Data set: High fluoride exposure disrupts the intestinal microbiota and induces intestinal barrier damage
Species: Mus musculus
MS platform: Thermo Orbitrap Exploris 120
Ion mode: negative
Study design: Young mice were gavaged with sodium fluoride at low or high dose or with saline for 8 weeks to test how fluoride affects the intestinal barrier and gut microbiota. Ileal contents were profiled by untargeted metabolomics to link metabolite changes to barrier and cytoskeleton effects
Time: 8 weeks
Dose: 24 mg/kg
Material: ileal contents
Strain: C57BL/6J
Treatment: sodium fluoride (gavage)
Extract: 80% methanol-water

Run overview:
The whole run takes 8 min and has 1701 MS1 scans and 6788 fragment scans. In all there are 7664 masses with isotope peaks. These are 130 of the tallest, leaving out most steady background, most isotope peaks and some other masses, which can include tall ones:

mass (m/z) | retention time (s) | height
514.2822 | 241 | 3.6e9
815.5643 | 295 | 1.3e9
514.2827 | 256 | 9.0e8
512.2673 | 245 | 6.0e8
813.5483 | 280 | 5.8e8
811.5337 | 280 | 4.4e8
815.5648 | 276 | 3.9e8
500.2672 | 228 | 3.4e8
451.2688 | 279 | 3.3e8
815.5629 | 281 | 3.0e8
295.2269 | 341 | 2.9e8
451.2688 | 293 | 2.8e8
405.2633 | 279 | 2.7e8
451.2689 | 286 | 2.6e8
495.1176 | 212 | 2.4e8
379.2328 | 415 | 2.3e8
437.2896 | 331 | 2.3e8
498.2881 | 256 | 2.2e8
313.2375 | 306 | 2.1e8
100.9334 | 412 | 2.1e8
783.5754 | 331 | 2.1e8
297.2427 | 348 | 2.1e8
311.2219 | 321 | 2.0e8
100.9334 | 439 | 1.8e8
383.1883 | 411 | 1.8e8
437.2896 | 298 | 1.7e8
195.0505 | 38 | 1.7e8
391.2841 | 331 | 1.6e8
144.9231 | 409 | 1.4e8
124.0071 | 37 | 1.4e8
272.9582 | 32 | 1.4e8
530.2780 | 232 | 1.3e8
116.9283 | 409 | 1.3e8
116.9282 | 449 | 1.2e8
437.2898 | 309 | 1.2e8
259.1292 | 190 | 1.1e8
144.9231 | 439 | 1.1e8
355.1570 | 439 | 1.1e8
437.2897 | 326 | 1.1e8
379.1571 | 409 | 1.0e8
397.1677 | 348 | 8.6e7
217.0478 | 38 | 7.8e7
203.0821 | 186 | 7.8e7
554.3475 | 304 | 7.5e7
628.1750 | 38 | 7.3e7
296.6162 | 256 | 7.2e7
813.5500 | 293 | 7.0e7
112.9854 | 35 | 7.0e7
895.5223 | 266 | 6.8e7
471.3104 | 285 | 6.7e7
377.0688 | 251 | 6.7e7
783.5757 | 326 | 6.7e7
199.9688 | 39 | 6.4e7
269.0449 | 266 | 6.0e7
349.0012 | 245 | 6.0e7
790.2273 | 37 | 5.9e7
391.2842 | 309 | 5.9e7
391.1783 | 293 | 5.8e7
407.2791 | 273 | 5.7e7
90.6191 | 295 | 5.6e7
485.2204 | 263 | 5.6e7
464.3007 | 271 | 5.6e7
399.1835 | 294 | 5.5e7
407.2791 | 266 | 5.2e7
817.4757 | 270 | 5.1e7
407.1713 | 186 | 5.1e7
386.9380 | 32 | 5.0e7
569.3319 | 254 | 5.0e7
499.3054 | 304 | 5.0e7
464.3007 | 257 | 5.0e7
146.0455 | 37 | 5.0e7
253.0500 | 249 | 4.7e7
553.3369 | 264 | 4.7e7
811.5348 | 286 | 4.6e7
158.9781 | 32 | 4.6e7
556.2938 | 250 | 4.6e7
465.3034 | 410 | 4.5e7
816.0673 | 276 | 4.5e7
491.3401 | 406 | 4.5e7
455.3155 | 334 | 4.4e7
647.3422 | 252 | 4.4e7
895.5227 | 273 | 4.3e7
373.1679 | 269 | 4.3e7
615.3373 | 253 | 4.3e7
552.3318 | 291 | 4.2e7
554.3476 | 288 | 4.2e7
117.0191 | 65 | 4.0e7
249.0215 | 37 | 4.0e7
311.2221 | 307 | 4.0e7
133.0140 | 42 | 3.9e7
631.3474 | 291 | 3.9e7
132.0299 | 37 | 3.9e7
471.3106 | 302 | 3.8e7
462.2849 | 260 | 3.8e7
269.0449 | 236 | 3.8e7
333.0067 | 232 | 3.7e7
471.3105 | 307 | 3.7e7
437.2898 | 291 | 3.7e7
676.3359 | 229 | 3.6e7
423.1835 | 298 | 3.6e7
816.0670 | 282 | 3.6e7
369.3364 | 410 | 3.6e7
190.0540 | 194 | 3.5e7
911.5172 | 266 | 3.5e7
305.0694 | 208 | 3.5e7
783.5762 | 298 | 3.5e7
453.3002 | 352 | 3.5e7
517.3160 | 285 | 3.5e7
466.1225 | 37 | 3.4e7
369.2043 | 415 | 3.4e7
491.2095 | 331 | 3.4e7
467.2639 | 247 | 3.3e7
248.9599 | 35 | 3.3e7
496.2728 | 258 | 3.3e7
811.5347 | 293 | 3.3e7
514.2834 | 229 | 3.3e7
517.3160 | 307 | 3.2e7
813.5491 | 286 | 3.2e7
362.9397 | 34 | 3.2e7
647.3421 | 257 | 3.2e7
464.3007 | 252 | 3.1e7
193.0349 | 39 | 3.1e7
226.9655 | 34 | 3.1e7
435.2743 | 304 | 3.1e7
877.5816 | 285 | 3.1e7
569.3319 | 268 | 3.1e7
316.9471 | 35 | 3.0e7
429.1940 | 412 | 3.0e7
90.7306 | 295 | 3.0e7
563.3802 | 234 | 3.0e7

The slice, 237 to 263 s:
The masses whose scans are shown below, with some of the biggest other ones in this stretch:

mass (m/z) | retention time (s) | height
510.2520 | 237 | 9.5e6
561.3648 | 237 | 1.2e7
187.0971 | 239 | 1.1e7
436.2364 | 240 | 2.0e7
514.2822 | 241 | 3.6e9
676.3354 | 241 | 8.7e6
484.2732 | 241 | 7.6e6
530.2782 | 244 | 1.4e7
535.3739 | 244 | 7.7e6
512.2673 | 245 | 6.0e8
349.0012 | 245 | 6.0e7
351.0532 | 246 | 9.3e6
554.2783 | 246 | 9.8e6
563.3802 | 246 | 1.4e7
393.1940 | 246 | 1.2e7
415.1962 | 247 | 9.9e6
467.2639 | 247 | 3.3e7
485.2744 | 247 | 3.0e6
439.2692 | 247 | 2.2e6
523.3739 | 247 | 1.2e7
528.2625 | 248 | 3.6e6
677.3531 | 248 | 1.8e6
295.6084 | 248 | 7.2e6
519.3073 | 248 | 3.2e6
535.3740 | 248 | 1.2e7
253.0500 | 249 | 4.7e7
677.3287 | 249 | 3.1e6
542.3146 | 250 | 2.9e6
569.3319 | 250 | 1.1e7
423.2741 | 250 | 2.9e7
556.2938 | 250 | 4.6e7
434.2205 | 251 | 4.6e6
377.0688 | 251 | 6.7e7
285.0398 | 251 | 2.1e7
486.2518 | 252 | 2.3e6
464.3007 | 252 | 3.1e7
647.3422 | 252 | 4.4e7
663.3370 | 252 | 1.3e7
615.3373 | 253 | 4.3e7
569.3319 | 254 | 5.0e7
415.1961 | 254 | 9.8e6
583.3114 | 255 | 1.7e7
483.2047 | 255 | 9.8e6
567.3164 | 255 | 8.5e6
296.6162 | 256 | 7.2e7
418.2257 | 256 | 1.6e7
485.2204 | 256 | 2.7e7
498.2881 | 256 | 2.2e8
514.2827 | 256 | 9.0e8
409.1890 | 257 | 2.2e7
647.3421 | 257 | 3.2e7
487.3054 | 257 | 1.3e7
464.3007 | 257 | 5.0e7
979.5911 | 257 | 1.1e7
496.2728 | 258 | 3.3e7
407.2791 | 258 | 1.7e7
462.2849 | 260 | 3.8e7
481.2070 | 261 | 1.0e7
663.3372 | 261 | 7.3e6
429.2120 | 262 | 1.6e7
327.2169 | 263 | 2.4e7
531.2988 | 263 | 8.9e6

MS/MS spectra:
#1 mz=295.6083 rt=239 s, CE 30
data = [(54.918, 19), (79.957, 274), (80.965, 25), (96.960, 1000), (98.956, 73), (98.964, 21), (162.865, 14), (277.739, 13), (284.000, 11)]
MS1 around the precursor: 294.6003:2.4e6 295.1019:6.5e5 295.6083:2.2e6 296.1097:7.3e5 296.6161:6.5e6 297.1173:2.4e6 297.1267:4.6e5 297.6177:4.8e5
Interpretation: Reads as inorganic or metal-containing ion.

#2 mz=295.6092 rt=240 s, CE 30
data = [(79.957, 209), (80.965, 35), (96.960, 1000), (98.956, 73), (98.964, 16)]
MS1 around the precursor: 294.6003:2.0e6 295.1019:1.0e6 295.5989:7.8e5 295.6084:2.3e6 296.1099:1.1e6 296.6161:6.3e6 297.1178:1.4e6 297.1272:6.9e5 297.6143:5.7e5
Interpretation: Reads as inorganic or metal-containing ion. The spectrum may be mixed.

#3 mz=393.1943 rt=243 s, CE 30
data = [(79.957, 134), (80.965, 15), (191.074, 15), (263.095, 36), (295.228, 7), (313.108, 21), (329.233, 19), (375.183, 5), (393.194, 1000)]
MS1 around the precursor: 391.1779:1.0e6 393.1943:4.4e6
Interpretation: Likely formula C18H34O7S ([M-H]-, ion C18H33O7S-).
Fragment ions:
- 80.965 HO3S-
- 191.074 C8H15O3S-
- 263.095 C11H19O5S- loss of C7H14O2
- 295.228 C18H31O3- loss of H2O4S
- 329.233 C18H33O5- loss of O2S
- 393.194 C18H33O7S- (precursor)

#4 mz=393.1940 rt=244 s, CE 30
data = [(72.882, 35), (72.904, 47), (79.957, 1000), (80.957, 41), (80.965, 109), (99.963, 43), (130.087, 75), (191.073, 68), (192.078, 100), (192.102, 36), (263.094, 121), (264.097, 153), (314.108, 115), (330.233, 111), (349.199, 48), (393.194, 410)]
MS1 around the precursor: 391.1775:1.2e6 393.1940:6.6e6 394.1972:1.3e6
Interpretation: Likely formula C18H34O7S ([M-H]-, ion C18H33O7S-). This scan alone may not settle the call.
Fragment ions:
- 80.965 HO3S-
- 191.073 C8H15O3S-
- 263.094 C11H19O5S- loss of C7H14O2
- 393.194 C18H33O7S- (precursor)

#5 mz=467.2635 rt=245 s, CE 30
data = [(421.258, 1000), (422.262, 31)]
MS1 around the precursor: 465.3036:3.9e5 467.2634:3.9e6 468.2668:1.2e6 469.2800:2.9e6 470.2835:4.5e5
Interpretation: The ion is C25H39O8-. Likely class: Steroids and steroid derivatives.
Fragment ions:
- 421.258 C24H37O6- loss of CH2O2

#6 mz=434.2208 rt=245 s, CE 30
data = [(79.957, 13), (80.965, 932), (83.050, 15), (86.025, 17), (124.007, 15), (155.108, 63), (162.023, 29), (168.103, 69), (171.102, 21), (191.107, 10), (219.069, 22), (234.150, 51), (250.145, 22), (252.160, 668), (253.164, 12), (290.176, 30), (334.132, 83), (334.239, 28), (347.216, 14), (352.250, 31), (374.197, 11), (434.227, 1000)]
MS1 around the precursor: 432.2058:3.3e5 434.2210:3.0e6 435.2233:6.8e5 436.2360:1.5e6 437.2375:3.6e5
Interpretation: Tentative formulas, best first: C20H36NO7S- 0.60. Under C20H36NO7S-: fragment formulas: 334.132 C14H24NO6S-, 252.160 C14H22NO3-, 234.150 C14H20NO2-, 168.103 C9H14NO2-, 155.108 C9H15O2-, 80.965 HO3S-. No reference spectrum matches.

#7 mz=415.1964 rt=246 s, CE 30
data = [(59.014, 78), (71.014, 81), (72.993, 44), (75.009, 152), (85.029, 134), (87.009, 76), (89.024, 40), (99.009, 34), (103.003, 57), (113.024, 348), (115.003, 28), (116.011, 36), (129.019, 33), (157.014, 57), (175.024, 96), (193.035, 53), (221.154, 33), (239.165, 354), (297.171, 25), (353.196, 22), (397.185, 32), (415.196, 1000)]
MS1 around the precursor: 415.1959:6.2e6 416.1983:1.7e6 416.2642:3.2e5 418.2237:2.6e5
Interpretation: The ion is C20H31O9-.
Fragment ions:
- 59.014 C2H3O2-
- 71.014 C3H3O2-
- 72.993 C2HO3-
- 75.009 C2H3O3-
- 85.029 C4H5O2-
- 87.009 C3H3O3-
- 89.024 C3H5O3-
- 99.009 C4H3O3-
- 103.003 C3H3O4-
- 113.024 C5H5O3-
- 115.003 C4H3O4-
- 129.019 C5H5O4-
- 157.014 C6H5O5-
- 175.024 C6H7O6-
- 193.035 C6H9O7-
- 221.154 C14H21O2- loss of C6H10O7
- 239.165 C14H23O3- loss of C6H8O6
- 297.171 C16H25O5- loss of C4H6O4
- 353.196 C19H29O6- loss of CH2O3
- 397.185 C20H29O8- loss of H2O
- 415.196 C20H31O9- (precursor)

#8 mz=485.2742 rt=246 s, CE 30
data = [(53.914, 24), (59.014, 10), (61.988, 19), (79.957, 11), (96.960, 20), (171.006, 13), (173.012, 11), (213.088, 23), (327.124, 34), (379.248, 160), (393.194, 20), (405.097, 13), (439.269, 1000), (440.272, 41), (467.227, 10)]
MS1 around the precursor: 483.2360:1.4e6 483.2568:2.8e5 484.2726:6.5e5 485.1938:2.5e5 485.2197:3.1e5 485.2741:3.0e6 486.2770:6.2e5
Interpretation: The ion is C25H41O9-.
Fragment ions:
- 379.248 C22H35O5- loss of C3H6O4
- 439.269 C24H39O7- loss of CH2O2

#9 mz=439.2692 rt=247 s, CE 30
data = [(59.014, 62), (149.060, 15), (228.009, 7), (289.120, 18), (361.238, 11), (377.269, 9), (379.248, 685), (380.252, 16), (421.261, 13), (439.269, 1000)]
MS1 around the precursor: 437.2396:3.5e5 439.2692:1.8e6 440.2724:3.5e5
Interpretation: The ion is C24H39O7-.
Fragment ions:
- 59.014 C2H3O2-
- 379.248 C22H35O5- loss of C2H4O2
- 439.269 C24H39O7- (precursor)

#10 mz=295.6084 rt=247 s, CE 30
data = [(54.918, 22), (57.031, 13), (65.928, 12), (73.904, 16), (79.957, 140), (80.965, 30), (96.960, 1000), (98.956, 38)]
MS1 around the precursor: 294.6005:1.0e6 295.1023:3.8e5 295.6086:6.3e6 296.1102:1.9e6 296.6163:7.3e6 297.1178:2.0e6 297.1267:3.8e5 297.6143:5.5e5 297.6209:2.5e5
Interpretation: Reads as inorganic or metal-containing ion.

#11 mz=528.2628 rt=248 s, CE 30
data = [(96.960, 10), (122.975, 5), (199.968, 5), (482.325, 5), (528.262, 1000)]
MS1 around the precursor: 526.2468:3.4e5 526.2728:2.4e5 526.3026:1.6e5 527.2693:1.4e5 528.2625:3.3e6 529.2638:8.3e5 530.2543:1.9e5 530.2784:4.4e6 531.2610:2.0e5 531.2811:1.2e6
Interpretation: Ion formula probably C26H42NO8S-. Likely class: Steroids and steroid derivatives. This scan alone may not settle the call.
Fragment ions:
- 96.960 HO4S-
- 122.975 C2H3O4S-
- 528.262 C26H42NO8S- (precursor)

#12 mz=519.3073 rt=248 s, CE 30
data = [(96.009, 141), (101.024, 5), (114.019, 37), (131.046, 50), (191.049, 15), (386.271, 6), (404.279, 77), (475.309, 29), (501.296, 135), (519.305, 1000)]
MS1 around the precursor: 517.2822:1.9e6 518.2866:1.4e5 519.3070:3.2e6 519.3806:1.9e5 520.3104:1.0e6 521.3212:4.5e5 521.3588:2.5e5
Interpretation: Likely formula C28H44N2O7 ([M-H]-, ion C28H43N2O7-). Likely class: Steroids and steroid derivatives.
Chance of each structure for C28H44N2O7 [M-H]-:
- 8% CC(CCC(=O)NC(CC(N)=O)C(=O)O)C1CCC2C3C(O)CC4CC(O)CCC4(C)C3CC(=O)C12C (in silico)
- 7% CC(CCC(=O)NC(CC(N)=O)C(=O)O)C1CCC2C3C(=O)C(O)C4CC(O)CCC4(C)C3CCC12C (in silico)
- 85% something else
Fragment ions:
- 96.009 C4H2NO2-
- 114.019 C4H4NO3-
- 131.046 C4H7N2O3-
- 404.279 C24H38NO4- loss of C4H5NO3
- 501.296 C28H41N2O6- loss of H2O
- 519.305 C28H43N2O7- (precursor)

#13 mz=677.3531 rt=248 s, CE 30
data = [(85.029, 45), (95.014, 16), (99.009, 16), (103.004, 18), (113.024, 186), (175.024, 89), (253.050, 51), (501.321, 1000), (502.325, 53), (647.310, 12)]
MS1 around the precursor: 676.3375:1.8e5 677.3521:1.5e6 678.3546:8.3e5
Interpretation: Likely formula C36H54O12 ([M-H]-, ion C36H53O12-).
Fragment ions:
- 85.029 C4H5O2-
- 113.024 C5H5O3-
- 175.024 C6H7O6-
- 253.050 C15H9O4-
- 501.321 C30H45O6- loss of C6H8O6

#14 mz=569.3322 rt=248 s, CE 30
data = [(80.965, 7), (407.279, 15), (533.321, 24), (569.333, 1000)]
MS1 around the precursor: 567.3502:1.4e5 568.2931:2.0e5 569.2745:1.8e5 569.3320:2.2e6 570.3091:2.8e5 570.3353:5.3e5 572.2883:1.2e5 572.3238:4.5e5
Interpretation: Ion formula probably C30H49O10-. This scan alone may not settle the call.

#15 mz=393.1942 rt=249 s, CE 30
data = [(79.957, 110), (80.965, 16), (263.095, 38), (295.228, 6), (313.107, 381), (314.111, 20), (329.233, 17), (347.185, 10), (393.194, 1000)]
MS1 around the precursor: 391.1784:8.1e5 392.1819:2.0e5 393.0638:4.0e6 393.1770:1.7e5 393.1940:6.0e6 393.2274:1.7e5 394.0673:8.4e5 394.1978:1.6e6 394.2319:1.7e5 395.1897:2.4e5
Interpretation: The ion is C18H33O7S-. This scan alone may not settle the call.

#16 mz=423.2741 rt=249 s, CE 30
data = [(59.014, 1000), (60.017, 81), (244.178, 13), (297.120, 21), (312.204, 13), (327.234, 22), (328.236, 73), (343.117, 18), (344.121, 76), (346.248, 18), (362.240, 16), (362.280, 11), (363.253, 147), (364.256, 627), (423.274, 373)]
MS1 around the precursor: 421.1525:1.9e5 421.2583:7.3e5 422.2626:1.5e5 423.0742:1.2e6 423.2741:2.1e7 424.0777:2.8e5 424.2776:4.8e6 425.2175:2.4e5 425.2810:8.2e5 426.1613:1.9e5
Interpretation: Ion formula probably C24H39O6-.
Fragment ions:
- 59.014 C2H3O2-
- 363.253 C22H35O4- loss of C2H4O2
- 423.274 C24H39O6- (precursor)

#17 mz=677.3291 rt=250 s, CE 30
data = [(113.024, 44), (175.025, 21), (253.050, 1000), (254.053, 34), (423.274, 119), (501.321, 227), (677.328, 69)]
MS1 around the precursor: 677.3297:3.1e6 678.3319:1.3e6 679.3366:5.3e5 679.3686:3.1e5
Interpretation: Tentative formulas, best first: C34H49N2O12- 0.08. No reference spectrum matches.

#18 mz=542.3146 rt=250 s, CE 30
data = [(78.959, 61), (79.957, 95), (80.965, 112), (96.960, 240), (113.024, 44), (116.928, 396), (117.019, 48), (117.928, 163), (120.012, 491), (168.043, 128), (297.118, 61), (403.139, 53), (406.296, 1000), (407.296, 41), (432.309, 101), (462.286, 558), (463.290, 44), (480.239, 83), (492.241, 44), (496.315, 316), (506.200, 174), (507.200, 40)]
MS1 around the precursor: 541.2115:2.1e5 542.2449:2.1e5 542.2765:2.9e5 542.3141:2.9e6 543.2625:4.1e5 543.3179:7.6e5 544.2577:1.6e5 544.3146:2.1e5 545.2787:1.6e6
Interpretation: Ion formula probably C28H48NO7S-.
Fragment ions:
- 80.965 HO3S-
- 96.960 HO4S-
- 113.024 C5H5O3-
- 117.019 C4H5O4-
- 120.012 C3H6NO2S-
- 168.043 C8H8O4-•
- 406.296 C24H40NO4- loss of C4H8O3S
- 462.286 C26H40NO6-

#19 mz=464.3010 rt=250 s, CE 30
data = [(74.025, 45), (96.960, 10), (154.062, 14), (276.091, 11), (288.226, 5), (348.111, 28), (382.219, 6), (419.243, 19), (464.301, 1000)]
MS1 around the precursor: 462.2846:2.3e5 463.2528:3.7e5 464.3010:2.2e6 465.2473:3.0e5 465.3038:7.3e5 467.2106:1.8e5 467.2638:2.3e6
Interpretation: Ion formula probably C26H42NO6-. This scan alone may not settle the call.

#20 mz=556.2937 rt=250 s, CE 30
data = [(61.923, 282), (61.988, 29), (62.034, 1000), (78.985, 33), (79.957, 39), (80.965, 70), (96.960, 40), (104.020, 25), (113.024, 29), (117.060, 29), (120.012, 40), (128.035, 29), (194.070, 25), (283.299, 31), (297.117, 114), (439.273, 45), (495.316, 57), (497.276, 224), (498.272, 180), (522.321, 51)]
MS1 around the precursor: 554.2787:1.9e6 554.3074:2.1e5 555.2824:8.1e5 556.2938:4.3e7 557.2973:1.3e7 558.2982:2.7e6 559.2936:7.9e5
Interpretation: Ion formula probably C28H46NO8S-. This scan alone may not settle the call. Much of the strong signal is not assigned to this ion.

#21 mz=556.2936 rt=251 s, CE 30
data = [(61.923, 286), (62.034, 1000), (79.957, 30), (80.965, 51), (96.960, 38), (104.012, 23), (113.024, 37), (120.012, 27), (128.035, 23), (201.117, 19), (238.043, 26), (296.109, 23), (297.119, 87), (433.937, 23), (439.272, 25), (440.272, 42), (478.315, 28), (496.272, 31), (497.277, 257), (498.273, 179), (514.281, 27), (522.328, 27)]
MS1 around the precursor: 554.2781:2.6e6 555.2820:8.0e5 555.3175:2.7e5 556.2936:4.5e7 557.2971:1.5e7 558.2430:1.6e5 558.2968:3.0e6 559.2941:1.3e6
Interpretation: Ion formula probably C28H46NO8S-. This scan alone may not settle the call. Much of the strong signal is not assigned to this ion.

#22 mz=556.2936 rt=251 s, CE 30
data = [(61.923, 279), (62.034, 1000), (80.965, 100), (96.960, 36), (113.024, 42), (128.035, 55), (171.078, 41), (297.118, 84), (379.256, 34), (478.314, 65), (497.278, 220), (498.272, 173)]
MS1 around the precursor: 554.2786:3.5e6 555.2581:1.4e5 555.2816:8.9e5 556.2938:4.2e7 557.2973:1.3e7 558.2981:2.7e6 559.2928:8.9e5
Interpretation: Ion formula probably C28H46NO8S-. This scan alone may not settle the call. Much of the strong signal is not assigned to this ion.

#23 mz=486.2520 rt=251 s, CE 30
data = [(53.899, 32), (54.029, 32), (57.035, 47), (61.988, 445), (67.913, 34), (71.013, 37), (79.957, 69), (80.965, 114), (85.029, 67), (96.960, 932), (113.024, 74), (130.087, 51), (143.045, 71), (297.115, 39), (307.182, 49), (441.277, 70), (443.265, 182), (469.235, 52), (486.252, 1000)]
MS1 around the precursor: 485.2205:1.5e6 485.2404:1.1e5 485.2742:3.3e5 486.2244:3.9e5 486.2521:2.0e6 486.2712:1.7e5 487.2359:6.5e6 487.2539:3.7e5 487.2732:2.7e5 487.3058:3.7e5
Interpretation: Tentative formulas, best first: C24H40NO7S- 0.83. Under C24H40NO7S-: assigned ions: 130.087 C6H12NO2-, 113.024 C5H5O3-, 96.960 HO4S-, 85.029 C4H5O2-, 80.965 HO3S-, 57.035 C3H5O-. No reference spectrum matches.

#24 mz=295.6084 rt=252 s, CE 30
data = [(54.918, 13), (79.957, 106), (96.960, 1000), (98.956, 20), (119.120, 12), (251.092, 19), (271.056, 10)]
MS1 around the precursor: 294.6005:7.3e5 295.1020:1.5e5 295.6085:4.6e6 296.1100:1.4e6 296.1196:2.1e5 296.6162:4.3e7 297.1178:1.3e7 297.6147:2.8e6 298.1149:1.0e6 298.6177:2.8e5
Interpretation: Reads as inorganic or metal-containing ion.

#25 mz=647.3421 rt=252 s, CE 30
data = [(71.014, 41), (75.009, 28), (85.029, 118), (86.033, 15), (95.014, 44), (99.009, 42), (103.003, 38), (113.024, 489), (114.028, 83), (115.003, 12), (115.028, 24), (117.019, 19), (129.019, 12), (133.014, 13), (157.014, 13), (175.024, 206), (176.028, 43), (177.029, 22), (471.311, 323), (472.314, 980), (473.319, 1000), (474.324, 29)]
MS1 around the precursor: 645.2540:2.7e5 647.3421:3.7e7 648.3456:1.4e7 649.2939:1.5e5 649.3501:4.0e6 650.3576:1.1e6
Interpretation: The ion is C35H51O11-. Much of the strong signal is not assigned to this ion.

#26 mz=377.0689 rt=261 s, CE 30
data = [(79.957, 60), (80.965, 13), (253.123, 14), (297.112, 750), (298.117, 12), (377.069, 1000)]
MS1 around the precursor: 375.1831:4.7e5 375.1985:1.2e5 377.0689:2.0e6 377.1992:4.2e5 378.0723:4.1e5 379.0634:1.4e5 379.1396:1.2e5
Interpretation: Likely formula C18H18O7S ([M-H]-, ion C18H17O7S-).
Fragment ions:
- 297.112 C18H17O4- loss of SO3
- 377.069 C18H17O7S- (precursor)

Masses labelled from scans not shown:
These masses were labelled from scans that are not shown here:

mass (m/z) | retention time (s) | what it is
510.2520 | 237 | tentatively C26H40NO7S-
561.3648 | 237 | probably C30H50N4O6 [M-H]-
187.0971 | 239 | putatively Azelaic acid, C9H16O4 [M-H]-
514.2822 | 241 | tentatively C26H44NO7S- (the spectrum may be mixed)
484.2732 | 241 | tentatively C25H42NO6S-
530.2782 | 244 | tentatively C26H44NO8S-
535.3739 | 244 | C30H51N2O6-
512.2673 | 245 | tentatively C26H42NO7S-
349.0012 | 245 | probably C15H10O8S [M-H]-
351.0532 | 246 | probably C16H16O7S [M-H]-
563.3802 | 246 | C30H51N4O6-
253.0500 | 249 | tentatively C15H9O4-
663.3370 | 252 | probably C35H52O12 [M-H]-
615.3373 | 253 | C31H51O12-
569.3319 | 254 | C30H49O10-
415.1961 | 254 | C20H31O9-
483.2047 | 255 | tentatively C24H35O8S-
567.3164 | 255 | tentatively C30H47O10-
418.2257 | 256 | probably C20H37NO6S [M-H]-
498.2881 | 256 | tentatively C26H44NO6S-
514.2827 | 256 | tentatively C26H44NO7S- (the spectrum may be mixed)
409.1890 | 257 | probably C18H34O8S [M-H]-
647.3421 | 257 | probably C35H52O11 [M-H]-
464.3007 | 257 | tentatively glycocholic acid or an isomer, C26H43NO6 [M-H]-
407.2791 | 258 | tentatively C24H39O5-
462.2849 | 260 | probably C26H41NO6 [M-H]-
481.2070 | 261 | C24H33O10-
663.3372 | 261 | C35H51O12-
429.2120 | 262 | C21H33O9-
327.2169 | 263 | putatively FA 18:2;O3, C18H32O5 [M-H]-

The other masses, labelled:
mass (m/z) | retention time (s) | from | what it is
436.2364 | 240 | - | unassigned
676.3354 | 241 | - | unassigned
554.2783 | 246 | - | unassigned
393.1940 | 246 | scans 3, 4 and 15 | probably C18H34O7S [M-H]-
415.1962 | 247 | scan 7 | C20H31O9-
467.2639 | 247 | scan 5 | C25H39O8-
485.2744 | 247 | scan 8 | C25H41O9-
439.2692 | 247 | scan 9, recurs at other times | C24H39O7- (perhaps background, or a peak's tail)
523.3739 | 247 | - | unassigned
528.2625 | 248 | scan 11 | tentatively C26H42NO8S-
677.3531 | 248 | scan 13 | probably C36H54O12 [M-H]-
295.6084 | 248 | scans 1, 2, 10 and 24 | probably an inorganic or metal-containing ion
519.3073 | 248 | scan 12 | probably C28H44N2O7 [M-H]-
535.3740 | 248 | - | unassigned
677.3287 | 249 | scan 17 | unassigned
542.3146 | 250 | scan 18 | tentatively C28H48NO7S-
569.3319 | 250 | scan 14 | tentatively C30H49O10-
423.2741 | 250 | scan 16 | tentatively C24H39O6-
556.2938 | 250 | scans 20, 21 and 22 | tentatively C28H46NO8S- (the spectrum may be mixed)
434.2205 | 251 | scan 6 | unassigned
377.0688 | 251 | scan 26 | probably C18H18O7S [M-H]-
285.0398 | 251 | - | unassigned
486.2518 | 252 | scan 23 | unassigned
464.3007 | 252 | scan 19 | tentatively C26H42NO6-
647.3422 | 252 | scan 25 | probably C35H51O11- (the spectrum may be mixed)
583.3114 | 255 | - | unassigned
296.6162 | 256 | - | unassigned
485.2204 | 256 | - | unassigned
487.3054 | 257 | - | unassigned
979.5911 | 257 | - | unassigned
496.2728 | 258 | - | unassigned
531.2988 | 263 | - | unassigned